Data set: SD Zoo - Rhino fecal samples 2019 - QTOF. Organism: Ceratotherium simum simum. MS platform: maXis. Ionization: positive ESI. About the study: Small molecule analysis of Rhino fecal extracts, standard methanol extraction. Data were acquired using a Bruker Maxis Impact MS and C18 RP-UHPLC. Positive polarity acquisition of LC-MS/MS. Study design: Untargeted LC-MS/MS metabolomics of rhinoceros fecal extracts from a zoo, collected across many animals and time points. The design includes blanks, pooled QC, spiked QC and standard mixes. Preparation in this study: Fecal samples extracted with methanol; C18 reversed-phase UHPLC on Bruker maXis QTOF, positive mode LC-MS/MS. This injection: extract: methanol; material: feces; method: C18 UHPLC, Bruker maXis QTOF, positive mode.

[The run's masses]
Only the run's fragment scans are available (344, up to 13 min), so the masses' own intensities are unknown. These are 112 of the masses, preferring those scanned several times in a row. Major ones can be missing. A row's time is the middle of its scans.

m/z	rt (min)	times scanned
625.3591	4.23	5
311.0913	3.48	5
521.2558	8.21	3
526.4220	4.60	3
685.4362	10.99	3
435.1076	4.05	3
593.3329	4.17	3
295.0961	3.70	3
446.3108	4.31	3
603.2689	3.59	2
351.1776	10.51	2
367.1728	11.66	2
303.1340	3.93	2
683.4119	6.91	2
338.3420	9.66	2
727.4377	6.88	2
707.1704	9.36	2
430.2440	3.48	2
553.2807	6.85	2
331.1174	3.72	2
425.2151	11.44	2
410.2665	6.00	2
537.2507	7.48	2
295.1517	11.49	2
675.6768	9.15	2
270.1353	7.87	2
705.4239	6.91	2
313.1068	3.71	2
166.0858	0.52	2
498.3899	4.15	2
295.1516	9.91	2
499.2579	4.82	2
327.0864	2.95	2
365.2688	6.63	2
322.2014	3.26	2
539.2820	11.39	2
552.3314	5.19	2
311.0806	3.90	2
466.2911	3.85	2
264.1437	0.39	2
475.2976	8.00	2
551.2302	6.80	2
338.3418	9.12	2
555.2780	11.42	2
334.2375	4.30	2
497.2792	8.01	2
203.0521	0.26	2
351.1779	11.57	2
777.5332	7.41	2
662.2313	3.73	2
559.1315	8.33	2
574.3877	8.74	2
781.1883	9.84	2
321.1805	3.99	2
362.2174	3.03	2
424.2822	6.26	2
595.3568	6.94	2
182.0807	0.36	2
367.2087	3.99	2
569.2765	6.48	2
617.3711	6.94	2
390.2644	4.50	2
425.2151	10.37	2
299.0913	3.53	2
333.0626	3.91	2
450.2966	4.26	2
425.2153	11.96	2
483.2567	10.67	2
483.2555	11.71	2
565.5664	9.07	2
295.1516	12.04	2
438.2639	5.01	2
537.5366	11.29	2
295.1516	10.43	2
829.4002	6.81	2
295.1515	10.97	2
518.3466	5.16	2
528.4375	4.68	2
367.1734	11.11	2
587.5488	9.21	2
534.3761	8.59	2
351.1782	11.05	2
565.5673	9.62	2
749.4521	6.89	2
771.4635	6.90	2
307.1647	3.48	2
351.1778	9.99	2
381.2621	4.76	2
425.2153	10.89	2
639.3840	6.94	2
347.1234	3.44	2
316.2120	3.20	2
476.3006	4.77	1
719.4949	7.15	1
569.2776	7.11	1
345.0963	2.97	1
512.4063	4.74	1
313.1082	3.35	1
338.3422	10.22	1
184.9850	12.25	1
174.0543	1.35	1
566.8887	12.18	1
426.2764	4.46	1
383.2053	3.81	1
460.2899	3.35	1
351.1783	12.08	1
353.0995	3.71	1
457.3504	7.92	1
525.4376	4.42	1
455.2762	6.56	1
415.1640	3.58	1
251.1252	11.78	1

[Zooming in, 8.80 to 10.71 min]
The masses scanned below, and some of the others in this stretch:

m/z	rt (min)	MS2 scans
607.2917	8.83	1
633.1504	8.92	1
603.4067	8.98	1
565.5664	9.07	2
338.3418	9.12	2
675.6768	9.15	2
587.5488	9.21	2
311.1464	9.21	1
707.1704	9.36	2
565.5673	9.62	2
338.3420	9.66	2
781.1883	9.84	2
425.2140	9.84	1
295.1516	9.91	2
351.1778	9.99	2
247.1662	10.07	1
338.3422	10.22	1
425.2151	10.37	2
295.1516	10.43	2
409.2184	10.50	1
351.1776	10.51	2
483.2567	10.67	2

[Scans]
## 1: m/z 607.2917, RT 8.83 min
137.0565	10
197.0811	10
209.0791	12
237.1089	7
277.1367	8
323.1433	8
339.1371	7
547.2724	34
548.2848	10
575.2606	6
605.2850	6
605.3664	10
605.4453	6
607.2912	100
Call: Tentative composition C36H39N4O5+. A better scan would help confirm this. Estimated probability 0.77.
Fragment ions:
209.0791 C11H13O4+
323.1433 C24H19O+
339.1371 C24H19O2+
548.2848 C35H38N3O3+ loss of CHNO2
575.2606 C35H35N4O4+ loss of CH4O
607.2912 C36H39N4O5+ precursor

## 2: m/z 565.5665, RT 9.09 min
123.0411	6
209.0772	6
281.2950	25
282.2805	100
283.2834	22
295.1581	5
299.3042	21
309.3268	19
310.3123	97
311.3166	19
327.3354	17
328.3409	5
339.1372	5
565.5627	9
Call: The ion is C36H73N2O2+. A better scan would help confirm this.

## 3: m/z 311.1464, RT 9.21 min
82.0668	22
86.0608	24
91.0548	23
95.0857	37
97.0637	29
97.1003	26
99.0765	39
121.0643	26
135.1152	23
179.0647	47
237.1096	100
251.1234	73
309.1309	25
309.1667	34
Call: Tentative composition C14H24NaO6+. A better scan would help confirm this. Estimated probability 0.73.
Fragment ions:
91.0548 C7H7+
95.0857 C7H11+
97.0637 C6H9O+
97.1003 C7H13+
121.0643 C8H9O+
135.1152 C10H15+ loss of C4H9NaO6
251.1234 C12H20NaO4+ loss of C2H4O2

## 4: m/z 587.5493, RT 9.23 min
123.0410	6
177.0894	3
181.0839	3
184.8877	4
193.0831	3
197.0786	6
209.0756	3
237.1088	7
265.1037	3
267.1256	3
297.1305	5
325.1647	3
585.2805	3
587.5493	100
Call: Tentative composition C36H72N2NaO2+. Another ion of the same compound would help confirm this.

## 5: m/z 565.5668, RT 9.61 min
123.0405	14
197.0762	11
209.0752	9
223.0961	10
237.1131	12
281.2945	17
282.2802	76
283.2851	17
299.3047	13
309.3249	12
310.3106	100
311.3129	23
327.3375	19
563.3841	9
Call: Tentative composition C36H73N2O2+. A better scan would help confirm this.

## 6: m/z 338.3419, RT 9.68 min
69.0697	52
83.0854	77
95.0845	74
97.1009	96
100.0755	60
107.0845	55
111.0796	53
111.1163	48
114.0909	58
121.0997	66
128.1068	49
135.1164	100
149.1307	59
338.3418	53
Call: C22H44NO+; most likely C22H43NO as [M+H]+. No structure assigned. Estimated probability 0.95.
Fragment ions:
69.0697 C5H9+
83.0854 C6H11+
95.0845 C7H11+
97.1009 C7H13+
100.0755 C5H10NO+
107.0845 C8H11+
111.0796 C7H11O+
111.1163 C8H15+
114.0909 C6H12NO+
121.0997 C9H13+
128.1068 C7H14NO+
135.1164 C10H15+
149.1307 C11H17+
338.3418 C22H44NO+ precursor

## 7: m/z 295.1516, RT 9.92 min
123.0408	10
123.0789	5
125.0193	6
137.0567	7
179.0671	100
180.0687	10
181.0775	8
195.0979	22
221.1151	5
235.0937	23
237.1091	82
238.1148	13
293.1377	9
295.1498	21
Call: Tentative composition C14H24NaO5+. Estimated probability 0.80.
Fragment ions:
123.0408 C5H8NaO2+ loss of C9H16O3
123.0789 C8H11O+ loss of C6H13NaO4
125.0193 C4H6NaO3+ loss of C10H18O2
137.0567 C6H10NaO2+ loss of C8H14O3
179.0671 C8H12NaO3+ loss of C6H12O2
195.0979 C9H16NaO3+ loss of C5H8O2
235.0937 C11H16NaO4+ loss of C3H8O
295.1498 C14H24NaO5+ precursor
Structure candidates for C14H24O5 [M+Na]+, most likely first:
1,2-bis[(4S)-2,2-dimethyl-1,3-dioxolan-4-yl]but-3-en-2-ol, C=CC(O)(CC1COC(C)(C)O1)C1COC(C)(C)O1: 0.16
none of these: 0.84

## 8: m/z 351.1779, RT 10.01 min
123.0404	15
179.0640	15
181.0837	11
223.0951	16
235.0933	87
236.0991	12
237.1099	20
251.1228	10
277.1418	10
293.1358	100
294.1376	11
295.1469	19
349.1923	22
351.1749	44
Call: C17H28NaO6+; most likely C17H28O6 as [M+Na]+. No structure assigned.

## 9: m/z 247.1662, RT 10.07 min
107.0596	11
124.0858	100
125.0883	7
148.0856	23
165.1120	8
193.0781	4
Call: Tentative composition C12H19N6+. Estimated probability 0.74.
Fragment ions:
107.0596 C6H7N2+ loss of C6H12N4
124.0858 C6H10N3+ loss of C6H9N3
148.0856 C8H10N3+ loss of C4H9N3
165.1120 C8H13N4+ loss of C4H6N2

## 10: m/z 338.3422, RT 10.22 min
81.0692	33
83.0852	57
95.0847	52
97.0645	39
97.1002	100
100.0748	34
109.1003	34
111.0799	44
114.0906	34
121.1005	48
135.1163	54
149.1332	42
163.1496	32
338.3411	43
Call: C22H44NO+; most likely C22H43NO as [M+H]+. No structure assigned. Estimated probability 0.94. Class: Fatty Acyls.
Fragment ions:
81.0692 C6H9+
83.0852 C6H11+
95.0847 C7H11+
97.0645 C6H9O+
97.1002 C7H13+
100.0748 C5H10NO+
109.1003 C8H13+
111.0799 C7H11O+
114.0906 C6H12NO+
121.1005 C9H13+
135.1163 C10H15+
338.3411 C22H44NO+ precursor

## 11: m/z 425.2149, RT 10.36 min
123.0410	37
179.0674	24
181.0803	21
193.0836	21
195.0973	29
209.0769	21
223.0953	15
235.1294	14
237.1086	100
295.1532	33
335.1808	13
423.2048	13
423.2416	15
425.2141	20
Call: C20H34NaO8+; most likely C20H34O8 as [M+Na]+. No structure assigned. Estimated probability 0.90.
Fragment ions:
123.0410 C5H8NaO2+
179.0674 C8H12NaO3+
195.0973 C9H16NaO3+
209.0769 C9H14NaO4+
223.0953 C12H15O4+
235.1294 C12H20NaO3+ loss of C8H14O5
237.1086 C11H18NaO4+ loss of C9H16O4
295.1532 C16H23O5+
425.2141 C20H34NaO8+ precursor

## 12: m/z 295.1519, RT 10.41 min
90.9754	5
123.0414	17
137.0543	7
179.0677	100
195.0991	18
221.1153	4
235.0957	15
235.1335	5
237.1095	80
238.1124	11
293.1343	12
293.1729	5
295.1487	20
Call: Tentative composition C14H24NaO5+. Estimated probability 0.80.
Fragment ions:
123.0414 C5H8NaO2+ loss of C9H16O3
179.0677 C8H12NaO3+ loss of C6H12O2
235.1335 C14H19O3+
295.1487 C14H24NaO5+ precursor
Structure candidates for C14H24O5 [M+Na]+, most likely first:
1,2-bis[(4S)-2,2-dimethyl-1,3-dioxolan-4-yl]but-3-en-2-ol, C=CC(O)(CC1COC(C)(C)O1)C1COC(C)(C)O1: 0.16
none of these: 0.84

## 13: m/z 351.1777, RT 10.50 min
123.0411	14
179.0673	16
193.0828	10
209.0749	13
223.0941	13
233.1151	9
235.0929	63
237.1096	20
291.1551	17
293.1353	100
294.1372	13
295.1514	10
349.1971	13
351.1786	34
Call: C17H28NaO6+; most likely C17H28O6 as [M+Na]+. No structure assigned. Estimated probability 0.84.
Fragment ions:
123.0411 C5H8NaO2+
179.0673 C8H12NaO3+ loss of C9H16O3
193.0828 C9H14NaO3+ loss of C8H14O3
235.0929 C11H16NaO4+ loss of C6H12O2
291.1551 C15H24NaO4+ loss of C2H4O2
351.1786 C17H28NaO6+ precursor

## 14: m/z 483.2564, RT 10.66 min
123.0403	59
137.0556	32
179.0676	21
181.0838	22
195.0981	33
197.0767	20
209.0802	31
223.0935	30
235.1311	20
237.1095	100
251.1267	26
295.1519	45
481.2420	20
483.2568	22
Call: Tentative composition C23H40NaO9+. A better scan would help confirm this. Estimated probability 0.55.
Fragment ions:
123.0403 C5H8NaO2+
137.0556 C6H10NaO2+
179.0676 C8H12NaO3+
195.0981 C9H16NaO3+
197.0767 C8H14NaO4+
209.0802 C11H13O4+
235.1311 C14H19O3+
251.1267 C14H19O4+
483.2568 C23H40NaO9+ precursor

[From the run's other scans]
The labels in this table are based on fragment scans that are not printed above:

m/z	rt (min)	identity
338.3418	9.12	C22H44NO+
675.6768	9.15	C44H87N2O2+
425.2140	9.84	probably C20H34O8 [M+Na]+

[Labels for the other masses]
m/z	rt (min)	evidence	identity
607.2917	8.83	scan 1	tentatively C36H39N4O5+
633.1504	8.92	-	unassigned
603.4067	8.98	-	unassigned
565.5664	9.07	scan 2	probably C36H73N2O2+
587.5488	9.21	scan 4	tentatively C36H72N2NaO2+
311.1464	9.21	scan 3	tentatively C14H24NaO6+
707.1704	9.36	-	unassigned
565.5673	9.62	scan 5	tentatively C36H73N2O2+
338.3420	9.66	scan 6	probably C22H43NO [M+H]+
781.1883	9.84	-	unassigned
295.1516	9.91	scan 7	tentatively C14H24NaO5+
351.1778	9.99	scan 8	probably C17H28O6 [M+Na]+
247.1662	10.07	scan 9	tentatively C12H19N6+
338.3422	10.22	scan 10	probably C22H43NO [M+H]+
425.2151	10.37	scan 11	probably C20H34O8 [M+Na]+
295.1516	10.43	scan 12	tentatively C14H24NaO5+
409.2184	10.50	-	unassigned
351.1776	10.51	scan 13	probably C17H28O6 [M+Na]+
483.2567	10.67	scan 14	tentatively C23H40NaO9+